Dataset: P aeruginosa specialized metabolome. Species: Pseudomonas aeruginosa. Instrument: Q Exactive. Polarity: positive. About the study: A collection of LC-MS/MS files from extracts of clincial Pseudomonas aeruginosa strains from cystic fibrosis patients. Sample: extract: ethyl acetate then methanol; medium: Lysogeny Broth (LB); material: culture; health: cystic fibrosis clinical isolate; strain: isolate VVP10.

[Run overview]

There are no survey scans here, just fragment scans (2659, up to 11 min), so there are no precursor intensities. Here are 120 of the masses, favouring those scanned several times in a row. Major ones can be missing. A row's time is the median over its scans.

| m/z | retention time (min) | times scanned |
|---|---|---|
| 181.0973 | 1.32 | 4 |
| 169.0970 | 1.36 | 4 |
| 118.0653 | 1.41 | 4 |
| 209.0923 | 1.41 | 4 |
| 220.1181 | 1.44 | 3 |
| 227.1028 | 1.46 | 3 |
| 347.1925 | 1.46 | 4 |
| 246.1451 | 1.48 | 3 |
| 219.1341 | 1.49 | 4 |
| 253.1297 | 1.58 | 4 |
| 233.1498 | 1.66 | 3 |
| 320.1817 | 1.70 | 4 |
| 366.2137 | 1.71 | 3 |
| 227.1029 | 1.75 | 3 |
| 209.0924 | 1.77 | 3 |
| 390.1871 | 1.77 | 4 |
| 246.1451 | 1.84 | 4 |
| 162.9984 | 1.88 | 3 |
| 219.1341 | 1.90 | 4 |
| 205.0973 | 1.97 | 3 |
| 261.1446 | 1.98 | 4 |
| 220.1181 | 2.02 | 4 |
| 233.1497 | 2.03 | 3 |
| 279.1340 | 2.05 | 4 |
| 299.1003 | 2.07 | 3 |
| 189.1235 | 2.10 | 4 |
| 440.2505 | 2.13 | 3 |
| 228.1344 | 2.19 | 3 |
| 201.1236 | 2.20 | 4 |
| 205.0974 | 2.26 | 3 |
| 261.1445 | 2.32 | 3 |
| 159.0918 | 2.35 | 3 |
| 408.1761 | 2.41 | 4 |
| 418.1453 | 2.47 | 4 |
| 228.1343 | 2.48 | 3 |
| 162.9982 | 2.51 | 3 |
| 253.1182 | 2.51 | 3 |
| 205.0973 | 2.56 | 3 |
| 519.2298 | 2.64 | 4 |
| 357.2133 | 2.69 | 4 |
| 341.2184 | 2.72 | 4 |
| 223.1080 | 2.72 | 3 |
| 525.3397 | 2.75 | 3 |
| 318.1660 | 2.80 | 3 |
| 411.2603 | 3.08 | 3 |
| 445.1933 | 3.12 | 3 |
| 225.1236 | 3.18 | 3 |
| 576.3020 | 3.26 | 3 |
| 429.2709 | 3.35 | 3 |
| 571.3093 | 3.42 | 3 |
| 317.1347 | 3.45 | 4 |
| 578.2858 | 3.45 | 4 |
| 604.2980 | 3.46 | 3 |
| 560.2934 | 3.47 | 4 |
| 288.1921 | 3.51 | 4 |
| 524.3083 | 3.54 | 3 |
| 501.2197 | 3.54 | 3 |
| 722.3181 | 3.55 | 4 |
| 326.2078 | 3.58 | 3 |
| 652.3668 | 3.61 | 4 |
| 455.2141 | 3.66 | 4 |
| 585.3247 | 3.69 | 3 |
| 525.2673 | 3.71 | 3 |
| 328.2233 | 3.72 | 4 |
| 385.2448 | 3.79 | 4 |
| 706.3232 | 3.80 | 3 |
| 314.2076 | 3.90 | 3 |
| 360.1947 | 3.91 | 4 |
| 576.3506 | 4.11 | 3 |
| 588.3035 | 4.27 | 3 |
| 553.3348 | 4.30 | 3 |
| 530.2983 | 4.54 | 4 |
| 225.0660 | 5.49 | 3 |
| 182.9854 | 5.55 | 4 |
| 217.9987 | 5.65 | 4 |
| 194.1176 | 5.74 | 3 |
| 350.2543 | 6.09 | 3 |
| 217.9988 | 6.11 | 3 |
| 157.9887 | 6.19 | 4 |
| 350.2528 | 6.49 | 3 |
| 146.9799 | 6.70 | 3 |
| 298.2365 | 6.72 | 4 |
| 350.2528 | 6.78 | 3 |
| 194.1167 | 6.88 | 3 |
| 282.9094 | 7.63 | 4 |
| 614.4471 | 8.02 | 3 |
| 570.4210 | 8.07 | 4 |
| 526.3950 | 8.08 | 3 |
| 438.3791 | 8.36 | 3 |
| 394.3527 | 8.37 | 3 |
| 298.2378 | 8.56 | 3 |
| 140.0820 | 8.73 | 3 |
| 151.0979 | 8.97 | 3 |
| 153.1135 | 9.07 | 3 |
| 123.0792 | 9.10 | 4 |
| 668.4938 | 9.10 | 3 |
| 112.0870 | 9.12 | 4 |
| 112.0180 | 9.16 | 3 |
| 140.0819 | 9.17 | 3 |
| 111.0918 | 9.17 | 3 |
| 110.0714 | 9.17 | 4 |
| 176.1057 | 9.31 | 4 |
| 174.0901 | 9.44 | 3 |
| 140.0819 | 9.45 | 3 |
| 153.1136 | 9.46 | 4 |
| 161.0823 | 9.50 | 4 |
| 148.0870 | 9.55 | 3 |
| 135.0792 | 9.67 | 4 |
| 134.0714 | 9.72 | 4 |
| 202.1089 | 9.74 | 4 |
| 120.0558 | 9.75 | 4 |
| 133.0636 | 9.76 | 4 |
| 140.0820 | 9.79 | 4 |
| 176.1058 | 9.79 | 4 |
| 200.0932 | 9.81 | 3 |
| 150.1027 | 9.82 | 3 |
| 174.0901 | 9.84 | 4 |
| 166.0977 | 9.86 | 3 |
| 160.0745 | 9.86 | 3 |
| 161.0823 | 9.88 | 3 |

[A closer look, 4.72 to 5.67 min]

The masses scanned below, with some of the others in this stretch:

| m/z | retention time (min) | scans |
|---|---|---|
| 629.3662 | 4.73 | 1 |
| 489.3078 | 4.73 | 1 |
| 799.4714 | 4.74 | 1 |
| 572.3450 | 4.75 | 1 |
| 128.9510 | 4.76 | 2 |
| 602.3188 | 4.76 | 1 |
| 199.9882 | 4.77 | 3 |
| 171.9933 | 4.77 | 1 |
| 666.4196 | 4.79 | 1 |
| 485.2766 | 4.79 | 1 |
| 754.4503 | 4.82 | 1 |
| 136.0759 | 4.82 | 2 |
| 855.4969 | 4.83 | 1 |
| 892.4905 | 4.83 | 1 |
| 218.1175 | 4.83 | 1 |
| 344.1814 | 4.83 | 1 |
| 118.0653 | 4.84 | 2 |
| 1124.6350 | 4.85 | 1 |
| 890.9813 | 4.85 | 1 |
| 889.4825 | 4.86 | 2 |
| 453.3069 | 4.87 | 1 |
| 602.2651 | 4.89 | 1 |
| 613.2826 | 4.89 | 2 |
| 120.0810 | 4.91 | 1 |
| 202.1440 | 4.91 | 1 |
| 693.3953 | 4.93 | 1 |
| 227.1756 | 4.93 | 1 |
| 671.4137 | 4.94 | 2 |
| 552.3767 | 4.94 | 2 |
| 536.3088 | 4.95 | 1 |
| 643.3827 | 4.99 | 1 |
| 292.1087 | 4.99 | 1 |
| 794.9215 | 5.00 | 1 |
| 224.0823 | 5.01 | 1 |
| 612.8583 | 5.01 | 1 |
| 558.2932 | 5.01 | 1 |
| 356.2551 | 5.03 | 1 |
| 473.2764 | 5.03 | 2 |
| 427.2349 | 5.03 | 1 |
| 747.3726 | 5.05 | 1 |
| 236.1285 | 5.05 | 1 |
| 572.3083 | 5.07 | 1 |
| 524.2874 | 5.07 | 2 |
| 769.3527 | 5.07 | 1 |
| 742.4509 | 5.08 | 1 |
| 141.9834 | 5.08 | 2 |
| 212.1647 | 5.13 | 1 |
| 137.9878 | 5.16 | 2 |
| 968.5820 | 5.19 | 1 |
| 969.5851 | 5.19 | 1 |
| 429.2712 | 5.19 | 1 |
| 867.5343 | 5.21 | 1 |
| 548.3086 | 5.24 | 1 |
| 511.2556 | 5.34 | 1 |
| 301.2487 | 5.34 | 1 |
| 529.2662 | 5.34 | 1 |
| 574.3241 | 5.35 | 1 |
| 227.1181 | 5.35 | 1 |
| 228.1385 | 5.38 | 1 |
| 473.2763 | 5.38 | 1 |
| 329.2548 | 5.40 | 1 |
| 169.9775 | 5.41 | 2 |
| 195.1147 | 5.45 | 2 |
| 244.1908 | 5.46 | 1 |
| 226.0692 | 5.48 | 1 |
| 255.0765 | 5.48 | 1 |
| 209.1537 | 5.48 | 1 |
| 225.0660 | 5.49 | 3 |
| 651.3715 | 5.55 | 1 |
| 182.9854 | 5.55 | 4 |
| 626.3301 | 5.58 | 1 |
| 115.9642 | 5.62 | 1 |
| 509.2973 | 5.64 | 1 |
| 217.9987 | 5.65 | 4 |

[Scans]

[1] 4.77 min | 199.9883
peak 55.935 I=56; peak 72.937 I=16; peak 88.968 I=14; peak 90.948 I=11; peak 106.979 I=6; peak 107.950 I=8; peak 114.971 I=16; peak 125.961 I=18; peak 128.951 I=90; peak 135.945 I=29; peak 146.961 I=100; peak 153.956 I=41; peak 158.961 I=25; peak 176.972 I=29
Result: Likely inorganic or metal-containing ion. Confidence 0.80.

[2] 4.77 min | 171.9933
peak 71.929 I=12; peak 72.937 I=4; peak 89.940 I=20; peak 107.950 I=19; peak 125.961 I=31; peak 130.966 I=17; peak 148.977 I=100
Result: Likely inorganic or metal-containing ion. Confidence 0.80.

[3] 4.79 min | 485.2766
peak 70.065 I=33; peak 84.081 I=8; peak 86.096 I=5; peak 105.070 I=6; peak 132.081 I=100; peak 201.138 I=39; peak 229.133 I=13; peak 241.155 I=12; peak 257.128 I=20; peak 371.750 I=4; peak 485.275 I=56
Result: Ion C26H37N4O5+, likely [M+H]+ of C26H36N4O5; structure open. Confidence 0.86. Class: Carboxylic acids and derivatives.
Peak formulas, by exact mass: 70.065 C4H8N+; 84.081 C5H10N+; 86.096 C5H12N+; 105.070 C8H9+; 132.081 C9H10N+; 201.138 C13H17N2+; 229.133 C14H17N2O+; 241.155 C12H21N2O3+; 257.128 C15H17N2O2+; 485.275 C26H37N4O5+ precursor

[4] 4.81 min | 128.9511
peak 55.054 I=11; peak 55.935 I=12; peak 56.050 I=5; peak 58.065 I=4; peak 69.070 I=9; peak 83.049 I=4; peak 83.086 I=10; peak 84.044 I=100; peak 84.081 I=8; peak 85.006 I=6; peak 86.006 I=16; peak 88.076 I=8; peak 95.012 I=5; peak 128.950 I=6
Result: Best ion formula, uncertain: C2H3Cl2O2+. This spectrum alone may not be enough to confirm it. Some main peaks are unassigned, so the spectrum may be mixed.

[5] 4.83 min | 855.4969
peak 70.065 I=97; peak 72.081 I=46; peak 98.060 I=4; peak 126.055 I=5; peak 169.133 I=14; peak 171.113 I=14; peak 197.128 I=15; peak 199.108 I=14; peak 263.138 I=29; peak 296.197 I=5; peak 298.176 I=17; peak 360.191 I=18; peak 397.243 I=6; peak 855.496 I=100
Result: The ion is C43H67N8O10+. Confidence 0.92. Class: Polypeptides.
Peak formulas, by exact mass: 70.065 C4H8N+; 72.081 C4H10N+; 98.060 C5H8NO+; 126.055 C6H8NO2+; 169.133 C9H17N2O+; 171.113 C8H15N2O2+; 197.128 C10H17N2O2+; 199.108 C9H15N2O3+; 263.138 C14H19N2O3+; 296.197 C15H26N3O3+; 298.176 C14H24N3O4+; 855.496 C43H67N8O10+ precursor

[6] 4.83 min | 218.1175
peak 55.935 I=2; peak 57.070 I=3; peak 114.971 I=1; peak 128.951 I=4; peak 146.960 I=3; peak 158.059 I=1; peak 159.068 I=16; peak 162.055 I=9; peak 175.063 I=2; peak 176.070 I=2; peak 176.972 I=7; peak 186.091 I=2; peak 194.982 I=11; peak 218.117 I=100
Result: Best ion formula, uncertain: C13H16NO2+. This spectrum alone may not be enough to confirm it. Confidence 0.82.
Peak formulas, by exact mass: 57.070 C4H9+ (C9H7NO2 lost); 159.068 C10H9NO+•; 162.055 C9H8NO2+ (C4H8 lost); 175.063 C10H9NO2+•; 176.070 C10H10NO2+ (C3H6 lost); 186.091 C12H12NO+ (CH4O lost); 218.117 C13H16NO2+ precursor
Candidates for C13H15NO2 [M+H]+, with the chance of each: 2-butyl-1-hydroxyquinolin-4-one, CCCCc1cc(=O)c2ccccc2n1O (0.10); CC(C)Cc1cc(=O)c2ccccc2n1O (in silico) (0.04); none of these (0.86)

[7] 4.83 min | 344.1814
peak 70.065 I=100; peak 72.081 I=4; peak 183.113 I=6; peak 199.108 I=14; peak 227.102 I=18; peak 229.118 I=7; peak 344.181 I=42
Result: [M+H]+ of C15H25N3O6; a weak lead is Pro-Glu-Val, CC(C)C(NC(=O)C(CCC(=O)O)NC(=O)C1CCCN1)C(=O)O or something close to it. Confidence 0.53. Class: Carboxylic acids and derivatives.
Peak formulas, by exact mass: 70.065 C4H8N+; 183.113 C9H15N2O2+ (C6H11NO4 lost); 199.108 C9H15N2O3+ (C6H11NO3 lost); 227.102 C10H15N2O4+ (C5H11NO2 lost); 229.118 C10H17N2O4+ (C5H9NO2 lost); 344.181 C15H26N3O6+ precursor
Candidates for C15H25N3O6 [M+H]+, with the chance of each: Pro-Glu-Val, CC(C)C(NC(=O)C(CCC(=O)O)NC(=O)C1CCCN1)C(=O)O (0.45); none of these (0.55)

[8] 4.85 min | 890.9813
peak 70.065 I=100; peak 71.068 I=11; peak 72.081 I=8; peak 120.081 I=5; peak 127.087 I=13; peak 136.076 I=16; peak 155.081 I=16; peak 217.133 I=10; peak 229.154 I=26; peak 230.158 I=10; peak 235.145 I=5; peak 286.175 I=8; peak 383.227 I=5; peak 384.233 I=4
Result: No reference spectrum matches. Formula: undetermined. By mass alone: 155.081 C7H11N2O2+, 136.076 C8H10NO+, 127.087 C6H11N2O+, 120.081 C8H10N+, 72.081 C4H10N+, 70.065 C4H8N+. Commonly read as 136.076 (tyrosine immonium), 70.065 (proline immonium), though other structures fit.

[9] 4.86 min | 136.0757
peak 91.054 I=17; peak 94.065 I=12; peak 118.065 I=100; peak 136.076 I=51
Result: The ion is C8H10NO+. Confidence 1.00.
Peak formulas, by exact mass: 91.054 C7H7+ (CH3NO lost); 94.065 C6H8N+ (C2H2O lost); 118.065 C8H8N+ (H2O lost); 136.076 C8H10NO+ precursor

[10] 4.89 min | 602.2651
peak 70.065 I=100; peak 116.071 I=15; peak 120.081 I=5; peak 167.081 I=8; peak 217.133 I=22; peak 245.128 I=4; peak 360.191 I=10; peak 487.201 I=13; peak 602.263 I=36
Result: Ion C29H40N5O7S+, likely [M+H]+ of C29H39N5O7S; structure open. Confidence 0.98. Class: Polypeptides.
Peak formulas, by exact mass: 70.065 C4H8N+; 116.071 C5H10NO2+; 120.081 C8H10N+; 167.081 C8H11N2O2+; 217.133 C13H17N2O+; 487.201 C24H31N4O5S+ (C5H9NO2 lost); 602.263 C29H40N5O7S+ precursor
Candidates for C29H39N5O7S [M+H]+, with the chance of each: CSCCC(NC(=O)C1CCC(=O)N1)C(=O)N1CCCC1C(=O)NC(Cc1ccccc1)C(=O)N1CCCC1C(=O)O (in silico) (0.21); none of these (0.79)

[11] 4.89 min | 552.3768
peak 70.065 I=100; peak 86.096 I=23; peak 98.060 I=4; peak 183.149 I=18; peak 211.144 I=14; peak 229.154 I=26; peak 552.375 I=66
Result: The ion is C28H50N5O6+. Confidence 1.00. Class: Carboxylic acids and derivatives.
Peak formulas, by exact mass: 70.065 C4H8N+; 86.096 C5H12N+; 98.060 C5H8NO+; 183.149 C10H19N2O+; 211.144 C11H19N2O2+; 229.154 C11H21N2O3+; 552.375 C28H50N5O6+ precursor

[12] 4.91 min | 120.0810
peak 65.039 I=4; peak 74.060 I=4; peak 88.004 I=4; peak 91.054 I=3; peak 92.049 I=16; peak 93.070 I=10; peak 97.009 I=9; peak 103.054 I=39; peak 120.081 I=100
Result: The ion is C8H10N+. Confidence 1.00. Class: Organonitrogen compounds.
Peak formulas, by exact mass: 65.039 C5H5+ (C3H5N lost); 91.054 C7H7+ (CH3N lost); 92.049 C6H6N+ (C2H4 lost); 93.070 C7H9+ (HCN lost); 103.054 C8H7+ (NH3 lost); 120.081 C8H10N+ precursor

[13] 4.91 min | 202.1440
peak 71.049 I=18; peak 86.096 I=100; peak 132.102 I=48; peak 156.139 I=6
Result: Ion C10H20NO3+, likely [M+H]+ of C10H19NO3; structure open. Confidence 1.00. Class: Carboxylic acids and derivatives.
Peak formulas, by exact mass: 71.049 C4H7O+ (C6H13NO2 lost); 86.096 C5H12N+ (C5H8O3 lost); 132.102 C6H14NO2+ (C4H6O lost); 156.139 C9H18NO+ (CH2O2 lost)

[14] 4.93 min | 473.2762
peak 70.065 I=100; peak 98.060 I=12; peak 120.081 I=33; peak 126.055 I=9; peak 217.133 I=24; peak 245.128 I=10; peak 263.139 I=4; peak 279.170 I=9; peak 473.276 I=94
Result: Ion C25H37N4O5+, likely [M+H]+ of C25H36N4O5; structure open. Confidence 1.00. Class: Polypeptides.
Peak formulas, by exact mass: 70.065 C4H8N+; 98.060 C5H8NO+; 120.081 C8H10N+; 126.055 C6H8NO2+; 217.133 C13H17N2O+; 245.128 C14H17N2O2+; 279.170 C15H23N2O3+ (C10H14N2O2 lost); 473.276 C25H37N4O5+ precursor
Candidates for C25H36N4O5 [M+H]+, with the chance of each: CC(C)CC(NC(=O)C(Cc1ccccc1)NC(=O)C1CCCN1C(=O)C1CCCN1)C(=O)O (in silico) (0.16); CCC(C)C(NC(=O)C(Cc1ccccc1)NC(=O)C1CCCN1C(=O)C1CCCN1)C(=O)O (in silico) (0.07); none of these (0.77)

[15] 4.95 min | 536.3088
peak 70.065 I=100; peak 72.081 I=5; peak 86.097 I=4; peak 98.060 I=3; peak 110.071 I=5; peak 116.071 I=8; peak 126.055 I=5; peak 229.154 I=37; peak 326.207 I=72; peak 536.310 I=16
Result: Ion C26H42N5O7+, likely [M+H]+ of C26H41N5O7; structure open. Confidence 0.99. Class: Polypeptides.
Peak formulas, by exact mass: 70.065 C4H8N+; 72.081 C4H10N+; 86.097 C5H12N+; 110.071 C5H8N3+; 116.071 C5H10NO2+; 126.055 C6H8NO2+; 229.154 C11H21N2O3+; 326.207 C16H28N3O4+; 536.310 C26H42N5O7+ precursor
Candidates for C26H41N5O7 [M+H]+, with the chance of each: CC(C)CC(NC(=O)C1CCCN1C(=O)C1CCCN1C(=O)C(NC(=O)C1CCC(=O)N1)C(C)C)C(=O)O (in silico) (0.08); CCC(C)C(NC(=O)C1CCCN1C(=O)C1CCCN1C(=O)C(NC(=O)C1CCC(=O)N1)C(C)C)C(=O)O (in silico) (0.05); none of these (0.87)

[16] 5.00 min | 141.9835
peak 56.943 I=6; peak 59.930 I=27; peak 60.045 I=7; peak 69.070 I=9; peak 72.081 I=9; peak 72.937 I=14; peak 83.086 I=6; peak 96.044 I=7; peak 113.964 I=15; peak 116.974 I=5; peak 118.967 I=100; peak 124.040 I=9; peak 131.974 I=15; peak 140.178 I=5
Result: Probably not a sample metabolite as such: chromium adduct ion, CrC2H6N2O2+. Confidence 0.71.

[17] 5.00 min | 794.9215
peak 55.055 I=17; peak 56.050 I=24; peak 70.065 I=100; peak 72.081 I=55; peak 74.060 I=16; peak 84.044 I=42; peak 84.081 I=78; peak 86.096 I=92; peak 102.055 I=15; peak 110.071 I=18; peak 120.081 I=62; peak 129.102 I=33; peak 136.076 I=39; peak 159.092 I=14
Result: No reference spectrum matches. Formula: undetermined. By mass alone: 159.092 C10H11N2+, 136.076 C8H10NO+, 129.102 C6H13N2O+, 120.081 C8H10N+, 110.071 C5H8N3+, 102.055 C4H8NO2+, 86.096 C5H12N+, 84.081 C5H10N+, 84.044 C4H6NO+, 74.060 C3H8NO+, 72.081 C4H10N+, 70.065 C4H8N+, 56.050 C3H6N+, 55.055 C4H7+. Commonly read as 136.076 (tyrosine immonium), 120.081 (phenylalanine immonium), 110.071 (histidine immonium), though other structures fit.

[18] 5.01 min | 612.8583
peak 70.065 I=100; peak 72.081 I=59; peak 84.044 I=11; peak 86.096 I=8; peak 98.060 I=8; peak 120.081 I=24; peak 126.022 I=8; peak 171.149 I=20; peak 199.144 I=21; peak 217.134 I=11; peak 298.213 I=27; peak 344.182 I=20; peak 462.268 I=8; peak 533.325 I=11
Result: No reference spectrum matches. Formula: undetermined. By mass alone: 171.149 C9H19N2O+, 120.081 C8H10N+, 98.060 C5H8NO+, 86.096 C5H12N+, 84.044 C4H6NO+, 72.081 C4H10N+, 70.065 C4H8N+. Commonly read as 120.081 (phenylalanine immonium), 70.065 (proline immonium), though other structures fit.

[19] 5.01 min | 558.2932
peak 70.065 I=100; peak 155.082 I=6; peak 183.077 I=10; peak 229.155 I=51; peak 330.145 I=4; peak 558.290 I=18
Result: Ion C28H40N5O7+, likely [M+H]+ of C28H39N5O7; structure open. Confidence 0.94.
Peak formulas, by exact mass: 70.065 C4H8N+; 155.082 C7H11N2O2+; 183.077 C8H11N2O3+; 229.155 C11H21N2O3+; 330.145 C17H20N3O4+; 558.290 C28H40N5O7+ precursor

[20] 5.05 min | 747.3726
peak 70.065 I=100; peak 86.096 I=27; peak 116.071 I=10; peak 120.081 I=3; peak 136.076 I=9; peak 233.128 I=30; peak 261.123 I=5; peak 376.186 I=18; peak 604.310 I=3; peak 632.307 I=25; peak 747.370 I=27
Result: Ion C39H51N6O9+, likely [M+H]+ of C39H50N6O9; structure open. Confidence 0.96. Class: Polypeptides.
Peak formulas, by exact mass: 70.065 C4H8N+; 86.096 C5H12N+; 116.071 C5H10NO2+; 136.076 C8H10NO+; 233.128 C13H17N2O2+; 261.123 C14H17N2O3+; 376.186 C19H26N3O5+; 632.307 C34H42N5O7+ (C5H9NO2 lost); 747.370 C39H51N6O9+ precursor
Candidates for C39H50N6O9 [M+H]+, with the chance of each: CC(C)CC(NC(=O)C(Cc1ccccc1)NC(=O)C1CCC(=O)N1)C(=O)N1CCCC1C(=O)NC(Cc1ccc(O)cc1)C(=O)N1CCCC1C(=O)O (in silico) (0.10); none of these (0.90)

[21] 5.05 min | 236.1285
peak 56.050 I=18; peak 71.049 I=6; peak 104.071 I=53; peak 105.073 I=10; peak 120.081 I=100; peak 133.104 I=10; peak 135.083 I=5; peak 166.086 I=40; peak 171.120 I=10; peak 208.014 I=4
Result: Likely Phe-C4:0, CCCC(=O)NC(Cc1ccccc1)C(=O)O or a close isomer (C13H17NO3, [M+H]+). Confidence 0.77. Class: Carboxylic acids and derivatives.
Peak formulas, by exact mass: 56.050 C3H6N+ (C10H12O3 lost); 71.049 C4H7O+ (C9H11NO2 lost); 104.071 C4H10NO2+ (C9H8O lost); 120.081 C8H10N+ (C5H8O3 lost); 166.086 C9H12NO2+ (C4H6O lost)
Candidates for C13H17NO3 [M+H]+, with the chance of each: Phe-C4:0, CCCC(=O)NC(Cc1ccccc1)C(=O)O (0.49); 2-(2-methylpropanoylamino)-3-phenylpropanoic acid, CC(C)C(=O)NC(Cc1ccccc1)C(=O)O (0.18); none of these (0.33)

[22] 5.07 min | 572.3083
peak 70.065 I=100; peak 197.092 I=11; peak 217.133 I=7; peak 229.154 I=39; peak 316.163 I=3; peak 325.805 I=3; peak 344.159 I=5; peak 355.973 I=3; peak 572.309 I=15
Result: Ion C29H42N5O7+, likely [M+H]+ of C29H41N5O7; structure open. Confidence 0.93.
Peak formulas, by exact mass: 70.065 C4H8N+; 197.092 C9H13N2O3+; 217.133 C13H17N2O+; 229.154 C11H21N2O3+; 572.309 C29H42N5O7+ precursor

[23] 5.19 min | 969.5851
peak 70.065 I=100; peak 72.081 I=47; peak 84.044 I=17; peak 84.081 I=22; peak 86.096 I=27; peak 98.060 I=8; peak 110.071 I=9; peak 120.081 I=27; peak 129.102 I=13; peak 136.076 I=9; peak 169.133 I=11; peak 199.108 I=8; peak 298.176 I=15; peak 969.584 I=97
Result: Ion C49H78N9O11+, likely [M+H]+ of C49H77N9O11; structure open. The selected precursor is its M+1 isotope peak. Confidence 0.81.

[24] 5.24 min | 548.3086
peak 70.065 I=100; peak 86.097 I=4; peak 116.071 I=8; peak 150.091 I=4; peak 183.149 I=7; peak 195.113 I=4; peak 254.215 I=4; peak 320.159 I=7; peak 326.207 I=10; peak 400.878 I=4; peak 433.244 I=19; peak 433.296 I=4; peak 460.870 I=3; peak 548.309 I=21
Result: Ion C27H42N5O7+, likely [M+H]+ of C27H41N5O7; structure open. Confidence 0.96. Class: Polypeptides.
Peak formulas, by exact mass: 70.065 C4H8N+; 86.097 C5H12N+; 116.071 C5H10NO2+; 183.149 C10H19N2O+; 195.113 C10H15N2O2+; 326.207 C16H28N3O4+; 433.244 C22H33N4O5+ (C5H9NO2 lost); 548.309 C27H42N5O7+ precursor

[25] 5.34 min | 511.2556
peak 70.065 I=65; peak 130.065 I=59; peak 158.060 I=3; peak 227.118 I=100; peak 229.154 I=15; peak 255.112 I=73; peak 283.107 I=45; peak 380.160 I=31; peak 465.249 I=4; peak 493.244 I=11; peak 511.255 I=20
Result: Ion C27H35N4O6+, likely [M+H]+ of C27H34N4O6; structure open. Confidence 0.95.
Peak formulas, by exact mass: 70.065 C4H8N+; 130.065 C9H8N+; 227.118 C14H15N2O+; 229.154 C11H21N2O3+; 255.112 C15H15N2O2+; 283.107 C16H15N2O3+; 380.160 C21H22N3O4+ (C6H13NO2 lost); 493.244 C27H33N4O5+ (H2O lost); 511.255 C27H35N4O6+ precursor

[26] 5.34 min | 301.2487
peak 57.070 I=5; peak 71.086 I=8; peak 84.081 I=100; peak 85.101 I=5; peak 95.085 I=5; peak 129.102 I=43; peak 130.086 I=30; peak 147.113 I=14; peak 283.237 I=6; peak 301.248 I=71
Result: [M+H]+ of Lys-C10:0 (C16H32N2O3); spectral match. CCCCCCCCCC(=O)NC(CCCCN)C(=O)O Could also be C10:0 N-Acyl Lysine (CCCCCCCCCC(=O)NCCCCC(N)C(=O)O).
Peak formulas, by exact mass: 57.070 C4H9+; 71.086 C5H11+; 84.081 C5H10N+; 85.101 C6H13+; 95.085 C7H11+; 129.102 C6H13N2O+ (C10H20O2 lost); 130.086 C6H12NO2+ (C10H21NO lost); 147.113 C6H15N2O2+ (C10H18O lost); 301.248 C16H33N2O3+ precursor

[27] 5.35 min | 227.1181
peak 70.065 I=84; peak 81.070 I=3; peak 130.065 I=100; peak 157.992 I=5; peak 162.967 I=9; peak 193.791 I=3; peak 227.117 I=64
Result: The ion is C14H15N2O+. Confidence 0.99. Class: Indoles and derivatives.
Peak formulas, by exact mass: 70.065 C4H8N+ (C10H7NO lost); 130.065 C9H8N+ (C5H7NO lost); 227.117 C14H15N2O+ precursor

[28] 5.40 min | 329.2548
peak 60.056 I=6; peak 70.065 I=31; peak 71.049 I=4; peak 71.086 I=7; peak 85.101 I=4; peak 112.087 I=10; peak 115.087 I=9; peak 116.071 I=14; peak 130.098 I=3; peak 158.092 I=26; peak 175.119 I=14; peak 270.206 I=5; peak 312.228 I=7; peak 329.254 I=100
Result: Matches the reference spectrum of C10:0 N-Acyl Arginine. Formula C16H32N4O3, ion [M+H]+, structure C(N)(N)=NCCCC(NC(=O)CCCCCCCCC)C(=O)O.
Peak formulas, by exact mass: 70.065 C4H8N+; 71.049 C4H7O+; 71.086 C5H11+; 85.101 C6H13+; 112.087 C5H10N3+; 115.087 C5H11N2O+; 116.071 C5H10NO2+; 130.098 C5H12N3O+ (C11H21NO2 lost); 158.092 C6H12N3O2+ (C10H21NO lost); 175.119 C6H15N4O2+ (C10H18O lost); 270.206 C15H28NO3+ (CH5N3 lost); 312.228 C16H30N3O3+ (NH3 lost); 329.254 C16H33N4O3+ precursor

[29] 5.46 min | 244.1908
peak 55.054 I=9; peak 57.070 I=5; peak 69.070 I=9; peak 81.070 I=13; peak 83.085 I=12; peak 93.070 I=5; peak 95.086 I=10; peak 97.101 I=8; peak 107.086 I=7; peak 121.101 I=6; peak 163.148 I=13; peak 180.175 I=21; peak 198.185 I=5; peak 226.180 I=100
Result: Ion C13H26NO3+, likely [M+H]+ of C13H25NO3; structure open. Confidence 0.99. Class: Fatty Acyls.
Peak formulas, by exact mass: 55.054 C4H7+ (C9H19NO3 lost); 57.070 C4H9+ (C9H17NO3 lost); 69.070 C5H9+ (C8H17NO3 lost); 81.070 C6H9+ (C7H17NO3 lost); 83.085 C6H11+ (C7H15NO3 lost); 93.070 C7H9+; 95.086 C7H11+ (C6H15NO3 lost); 97.101 C7H13+ (C6H13NO3 lost); 107.086 C8H11+; 121.101 C9H13+; 163.148 C12H19+; 180.175 C12H22N+ (CH2O2 + H2O lost); 198.185 C12H24NO+ (CH2O2 lost); 226.180 C13H24NO2+ (H2O lost)
Candidates for C13H25NO3 [M+H]+, with the chance of each: 13-amino-13-oxotridecanoic acid, NC(=O)CCCCCCCCCCCC(=O)O (in silico) (0.21); none of these (0.79)

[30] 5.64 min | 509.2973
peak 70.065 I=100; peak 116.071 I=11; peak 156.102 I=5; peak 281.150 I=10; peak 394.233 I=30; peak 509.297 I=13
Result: Ion C25H41N4O7+, likely [M+H]+ of C25H40N4O7; structure open. Confidence 0.93.
Peak formulas, by exact mass: 70.065 C4H8N+; 116.071 C5H10NO2+; 156.102 C8H14NO2+; 281.150 C14H21N2O4+; 394.233 C20H32N3O5+ (C5H9NO2 lost); 509.297 C25H41N4O7+ precursor

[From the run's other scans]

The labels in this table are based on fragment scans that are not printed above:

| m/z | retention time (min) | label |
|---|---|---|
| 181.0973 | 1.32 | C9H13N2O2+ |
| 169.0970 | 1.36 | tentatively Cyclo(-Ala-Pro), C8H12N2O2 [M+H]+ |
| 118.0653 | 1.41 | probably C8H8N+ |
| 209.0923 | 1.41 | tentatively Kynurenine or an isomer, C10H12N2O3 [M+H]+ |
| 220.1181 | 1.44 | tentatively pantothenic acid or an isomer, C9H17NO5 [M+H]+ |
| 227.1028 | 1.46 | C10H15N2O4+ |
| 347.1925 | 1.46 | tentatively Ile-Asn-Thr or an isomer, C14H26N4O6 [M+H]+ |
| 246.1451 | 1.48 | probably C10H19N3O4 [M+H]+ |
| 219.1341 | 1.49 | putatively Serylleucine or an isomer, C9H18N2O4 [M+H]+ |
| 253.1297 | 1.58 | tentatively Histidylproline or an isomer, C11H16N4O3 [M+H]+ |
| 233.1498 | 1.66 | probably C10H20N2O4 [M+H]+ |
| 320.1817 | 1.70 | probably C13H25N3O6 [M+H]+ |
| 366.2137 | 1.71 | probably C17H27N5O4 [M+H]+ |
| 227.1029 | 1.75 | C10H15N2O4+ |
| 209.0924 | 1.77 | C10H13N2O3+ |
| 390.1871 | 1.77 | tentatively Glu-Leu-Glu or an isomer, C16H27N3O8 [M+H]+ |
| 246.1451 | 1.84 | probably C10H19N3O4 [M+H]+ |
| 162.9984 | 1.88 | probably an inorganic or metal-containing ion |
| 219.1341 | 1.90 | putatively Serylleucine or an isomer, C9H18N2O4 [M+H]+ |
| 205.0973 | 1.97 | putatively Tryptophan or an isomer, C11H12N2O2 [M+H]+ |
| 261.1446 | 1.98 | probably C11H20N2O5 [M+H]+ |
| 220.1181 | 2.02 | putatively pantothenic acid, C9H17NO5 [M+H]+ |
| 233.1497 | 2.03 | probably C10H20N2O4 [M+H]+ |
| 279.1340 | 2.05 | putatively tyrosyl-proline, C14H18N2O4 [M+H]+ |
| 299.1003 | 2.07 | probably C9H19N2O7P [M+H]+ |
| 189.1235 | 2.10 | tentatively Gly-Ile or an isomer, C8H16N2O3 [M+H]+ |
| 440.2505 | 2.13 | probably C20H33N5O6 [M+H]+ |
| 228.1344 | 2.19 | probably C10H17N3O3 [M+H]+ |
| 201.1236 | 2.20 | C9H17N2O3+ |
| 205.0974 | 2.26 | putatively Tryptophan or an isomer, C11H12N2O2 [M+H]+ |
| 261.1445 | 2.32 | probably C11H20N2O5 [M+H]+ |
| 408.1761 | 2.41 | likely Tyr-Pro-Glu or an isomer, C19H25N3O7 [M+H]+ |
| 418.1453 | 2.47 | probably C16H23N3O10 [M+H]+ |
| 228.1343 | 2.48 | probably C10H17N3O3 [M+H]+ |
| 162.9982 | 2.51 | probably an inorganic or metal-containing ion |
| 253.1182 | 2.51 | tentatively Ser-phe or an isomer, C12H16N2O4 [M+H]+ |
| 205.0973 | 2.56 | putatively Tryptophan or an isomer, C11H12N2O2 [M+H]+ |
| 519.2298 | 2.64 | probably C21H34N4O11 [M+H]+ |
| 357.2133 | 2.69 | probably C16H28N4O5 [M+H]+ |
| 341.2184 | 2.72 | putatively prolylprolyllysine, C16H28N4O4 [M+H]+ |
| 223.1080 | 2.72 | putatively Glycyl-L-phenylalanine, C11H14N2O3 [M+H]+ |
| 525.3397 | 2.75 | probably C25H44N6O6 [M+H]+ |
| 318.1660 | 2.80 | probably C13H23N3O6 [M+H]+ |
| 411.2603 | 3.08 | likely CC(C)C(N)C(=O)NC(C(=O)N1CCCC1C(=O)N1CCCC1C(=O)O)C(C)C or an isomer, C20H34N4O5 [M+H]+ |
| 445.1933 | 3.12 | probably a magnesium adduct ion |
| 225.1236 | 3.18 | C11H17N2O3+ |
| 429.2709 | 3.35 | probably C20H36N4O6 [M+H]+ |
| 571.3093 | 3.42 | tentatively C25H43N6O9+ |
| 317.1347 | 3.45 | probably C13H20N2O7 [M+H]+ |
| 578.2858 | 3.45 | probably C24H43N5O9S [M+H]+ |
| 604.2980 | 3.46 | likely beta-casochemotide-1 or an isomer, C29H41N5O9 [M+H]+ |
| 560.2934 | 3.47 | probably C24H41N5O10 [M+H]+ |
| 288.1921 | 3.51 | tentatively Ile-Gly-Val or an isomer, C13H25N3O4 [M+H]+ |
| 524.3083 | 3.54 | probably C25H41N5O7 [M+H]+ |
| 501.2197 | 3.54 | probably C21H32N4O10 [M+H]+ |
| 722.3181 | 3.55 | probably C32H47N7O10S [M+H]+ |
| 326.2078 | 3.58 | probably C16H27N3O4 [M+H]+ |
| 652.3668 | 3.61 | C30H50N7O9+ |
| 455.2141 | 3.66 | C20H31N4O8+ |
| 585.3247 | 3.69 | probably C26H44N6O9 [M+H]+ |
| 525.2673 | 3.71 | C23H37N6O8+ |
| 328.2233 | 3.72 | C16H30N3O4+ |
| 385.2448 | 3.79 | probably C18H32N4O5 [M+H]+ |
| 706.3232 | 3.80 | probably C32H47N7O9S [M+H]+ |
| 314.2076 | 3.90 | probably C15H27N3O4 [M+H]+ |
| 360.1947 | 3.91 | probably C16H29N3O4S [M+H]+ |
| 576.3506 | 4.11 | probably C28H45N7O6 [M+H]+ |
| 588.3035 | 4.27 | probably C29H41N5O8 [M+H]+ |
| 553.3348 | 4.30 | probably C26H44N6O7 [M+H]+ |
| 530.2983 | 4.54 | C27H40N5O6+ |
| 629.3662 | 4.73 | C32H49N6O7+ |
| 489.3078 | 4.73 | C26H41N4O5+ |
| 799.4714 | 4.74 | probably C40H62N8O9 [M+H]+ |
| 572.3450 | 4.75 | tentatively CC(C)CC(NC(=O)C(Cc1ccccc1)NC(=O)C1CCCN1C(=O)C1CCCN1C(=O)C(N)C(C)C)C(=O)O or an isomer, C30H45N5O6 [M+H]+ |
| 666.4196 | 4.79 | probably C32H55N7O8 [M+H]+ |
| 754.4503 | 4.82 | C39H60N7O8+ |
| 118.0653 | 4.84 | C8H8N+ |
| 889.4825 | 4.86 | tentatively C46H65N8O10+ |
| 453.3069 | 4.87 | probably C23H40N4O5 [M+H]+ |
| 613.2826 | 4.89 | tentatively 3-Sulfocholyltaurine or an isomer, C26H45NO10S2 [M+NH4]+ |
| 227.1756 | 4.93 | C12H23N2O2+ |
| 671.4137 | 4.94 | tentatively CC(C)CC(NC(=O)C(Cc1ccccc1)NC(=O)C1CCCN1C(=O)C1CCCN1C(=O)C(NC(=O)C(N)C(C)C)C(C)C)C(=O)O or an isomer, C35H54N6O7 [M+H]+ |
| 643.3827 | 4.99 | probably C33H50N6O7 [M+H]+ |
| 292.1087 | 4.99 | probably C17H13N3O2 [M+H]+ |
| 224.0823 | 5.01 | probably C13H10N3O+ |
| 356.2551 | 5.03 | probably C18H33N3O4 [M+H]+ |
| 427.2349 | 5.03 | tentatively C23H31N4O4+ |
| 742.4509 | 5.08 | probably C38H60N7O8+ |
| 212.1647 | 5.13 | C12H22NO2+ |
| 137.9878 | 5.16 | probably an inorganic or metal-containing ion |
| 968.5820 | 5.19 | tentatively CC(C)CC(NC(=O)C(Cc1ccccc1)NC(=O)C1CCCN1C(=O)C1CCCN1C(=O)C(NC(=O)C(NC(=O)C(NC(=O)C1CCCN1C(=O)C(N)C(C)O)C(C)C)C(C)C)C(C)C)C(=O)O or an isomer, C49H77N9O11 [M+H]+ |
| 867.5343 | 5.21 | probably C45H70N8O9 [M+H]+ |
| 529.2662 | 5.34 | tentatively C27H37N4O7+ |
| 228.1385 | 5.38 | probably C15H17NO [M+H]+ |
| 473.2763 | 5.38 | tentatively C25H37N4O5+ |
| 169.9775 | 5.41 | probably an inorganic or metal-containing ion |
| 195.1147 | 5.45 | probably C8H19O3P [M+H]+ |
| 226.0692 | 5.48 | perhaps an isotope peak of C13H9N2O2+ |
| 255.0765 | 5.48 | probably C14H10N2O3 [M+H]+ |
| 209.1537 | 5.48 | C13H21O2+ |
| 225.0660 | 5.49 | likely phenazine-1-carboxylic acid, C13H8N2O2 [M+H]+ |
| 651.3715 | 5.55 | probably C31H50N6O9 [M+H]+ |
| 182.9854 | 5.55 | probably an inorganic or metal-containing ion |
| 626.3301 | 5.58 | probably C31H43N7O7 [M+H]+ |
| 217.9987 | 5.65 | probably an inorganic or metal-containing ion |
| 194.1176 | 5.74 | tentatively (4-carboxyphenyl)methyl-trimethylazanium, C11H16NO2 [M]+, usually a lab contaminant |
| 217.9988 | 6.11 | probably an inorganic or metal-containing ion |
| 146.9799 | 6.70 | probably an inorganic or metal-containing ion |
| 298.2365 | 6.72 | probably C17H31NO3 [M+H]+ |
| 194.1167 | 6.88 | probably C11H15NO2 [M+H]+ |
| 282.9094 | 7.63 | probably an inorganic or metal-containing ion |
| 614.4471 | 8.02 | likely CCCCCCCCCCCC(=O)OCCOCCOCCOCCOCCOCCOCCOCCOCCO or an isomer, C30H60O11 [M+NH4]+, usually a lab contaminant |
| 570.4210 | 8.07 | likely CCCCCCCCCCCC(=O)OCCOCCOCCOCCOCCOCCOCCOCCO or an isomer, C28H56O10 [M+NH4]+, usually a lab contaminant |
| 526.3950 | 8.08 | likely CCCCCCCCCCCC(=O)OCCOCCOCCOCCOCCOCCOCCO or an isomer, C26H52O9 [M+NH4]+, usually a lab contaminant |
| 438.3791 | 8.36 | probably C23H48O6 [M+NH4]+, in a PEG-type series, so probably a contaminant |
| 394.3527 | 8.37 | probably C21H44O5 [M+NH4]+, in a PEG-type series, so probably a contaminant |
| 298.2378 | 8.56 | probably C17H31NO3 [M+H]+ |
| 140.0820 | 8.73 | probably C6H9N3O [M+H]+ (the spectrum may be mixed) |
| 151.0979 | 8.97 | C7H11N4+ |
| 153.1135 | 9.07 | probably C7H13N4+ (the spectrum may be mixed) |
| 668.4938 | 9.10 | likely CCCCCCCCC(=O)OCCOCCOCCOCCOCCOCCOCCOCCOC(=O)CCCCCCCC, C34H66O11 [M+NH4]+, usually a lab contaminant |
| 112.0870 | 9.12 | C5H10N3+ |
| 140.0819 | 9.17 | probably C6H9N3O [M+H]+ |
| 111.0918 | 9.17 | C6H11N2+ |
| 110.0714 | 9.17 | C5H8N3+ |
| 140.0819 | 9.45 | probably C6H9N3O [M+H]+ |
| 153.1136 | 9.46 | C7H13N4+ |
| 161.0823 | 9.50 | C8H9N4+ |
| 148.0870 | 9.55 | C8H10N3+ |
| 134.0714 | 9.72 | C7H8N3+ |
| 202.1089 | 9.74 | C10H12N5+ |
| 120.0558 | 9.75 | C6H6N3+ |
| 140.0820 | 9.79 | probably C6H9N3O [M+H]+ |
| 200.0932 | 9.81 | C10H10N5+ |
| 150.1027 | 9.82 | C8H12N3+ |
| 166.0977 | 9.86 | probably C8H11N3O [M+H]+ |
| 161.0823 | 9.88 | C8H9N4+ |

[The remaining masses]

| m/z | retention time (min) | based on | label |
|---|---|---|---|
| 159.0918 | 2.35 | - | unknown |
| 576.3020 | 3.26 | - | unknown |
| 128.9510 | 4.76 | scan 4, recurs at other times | tentatively C2H3Cl2O2+ (the spectrum may be mixed) (perhaps background, or a peak's tail) |
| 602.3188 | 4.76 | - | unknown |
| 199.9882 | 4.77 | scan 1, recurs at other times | probably an inorganic or metal-containing ion (perhaps background, or a peak's tail) |
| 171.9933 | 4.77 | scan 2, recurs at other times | probably an inorganic or metal-containing ion (perhaps background, or a peak's tail) |
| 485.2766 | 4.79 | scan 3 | probably C26H36N4O5 [M+H]+ |
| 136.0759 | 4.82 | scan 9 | C8H10NO+ |
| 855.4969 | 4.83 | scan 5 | C43H67N8O10+ |
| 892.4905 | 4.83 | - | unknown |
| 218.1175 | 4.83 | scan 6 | tentatively C13H16NO2+ |
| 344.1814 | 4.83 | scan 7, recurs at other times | tentatively Pro-Glu-Val or an isomer, C15H25N3O6 [M+H]+ (perhaps background, or a peak's tail) |
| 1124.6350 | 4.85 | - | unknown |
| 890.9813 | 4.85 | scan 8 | unknown |
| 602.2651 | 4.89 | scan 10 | probably C29H39N5O7S [M+H]+ |
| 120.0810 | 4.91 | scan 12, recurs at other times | C8H10N+ (perhaps background, or a peak's tail) |
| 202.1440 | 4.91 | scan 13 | probably C10H19NO3 [M+H]+ |
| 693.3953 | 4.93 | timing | probably [M+Na]+ of the molecule that gives 671.4137 (C35H54N6O7) |
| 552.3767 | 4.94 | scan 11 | C28H50N5O6+ |
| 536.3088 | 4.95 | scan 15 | probably C26H41N5O7 [M+H]+ |
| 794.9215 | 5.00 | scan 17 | unknown |
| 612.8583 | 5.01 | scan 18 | unknown |
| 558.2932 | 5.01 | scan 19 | probably C28H39N5O7 [M+H]+ |
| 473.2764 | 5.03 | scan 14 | probably C25H36N4O5 [M+H]+ |
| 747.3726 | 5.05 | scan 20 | probably C39H50N6O9 [M+H]+ |
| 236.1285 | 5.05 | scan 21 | likely Phe-C4:0 or an isomer, C13H17NO3 [M+H]+ |
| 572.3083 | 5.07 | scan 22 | probably C29H41N5O7 [M+H]+ |
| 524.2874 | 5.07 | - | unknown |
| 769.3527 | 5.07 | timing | probably [M+Na]+ of the molecule that gives 747.3726 (C39H50N6O9) |
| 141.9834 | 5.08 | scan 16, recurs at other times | probably a chromium adduct ion (perhaps background, or a peak's tail) |
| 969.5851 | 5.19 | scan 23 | perhaps an isotope peak of C49H78N9O11+ |
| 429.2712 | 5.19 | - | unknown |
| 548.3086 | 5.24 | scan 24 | probably C27H41N5O7 [M+H]+ |
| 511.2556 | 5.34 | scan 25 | probably C27H34N4O6 [M+H]+ |
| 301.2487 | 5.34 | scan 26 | putatively Lys-C10:0 or an isomer, C16H32N2O3 [M+H]+ |
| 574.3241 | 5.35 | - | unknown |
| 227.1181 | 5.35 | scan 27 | C14H15N2O+ |
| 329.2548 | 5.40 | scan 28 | putatively C10:0 N-Acyl Arginine, C16H32N4O3 [M+H]+ |
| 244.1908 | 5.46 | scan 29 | probably C13H25NO3 [M+H]+ |
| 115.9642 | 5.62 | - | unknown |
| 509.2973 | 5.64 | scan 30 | probably C25H40N4O7 [M+H]+ |
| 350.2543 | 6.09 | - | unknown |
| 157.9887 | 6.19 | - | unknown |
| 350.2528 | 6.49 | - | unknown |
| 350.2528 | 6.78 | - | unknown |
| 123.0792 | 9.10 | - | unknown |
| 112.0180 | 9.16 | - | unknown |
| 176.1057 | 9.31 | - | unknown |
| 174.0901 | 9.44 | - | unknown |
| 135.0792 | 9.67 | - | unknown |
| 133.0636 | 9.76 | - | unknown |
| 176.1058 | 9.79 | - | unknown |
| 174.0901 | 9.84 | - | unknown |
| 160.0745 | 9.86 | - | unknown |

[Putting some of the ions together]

- At 4.94 min, 2 masses probably come from one molecule, tentatively CC(C)CC(NC(=O)C(Cc1ccccc1)NC(=O)C1CCCN1C(=O)C1CCCN1C(=O)C(NC(=O)C(N)C(C)C)C(C)C)C(=O)O or an isomer (C35H54N6O7): 671.4137 [M+H]+ and 693.3953 [M+Na]+.
- At 5.05 min, 2 masses probably come from one molecule, C39H50N6O9: 747.3726 [M+H]+ and 769.3527 [M+Na]+.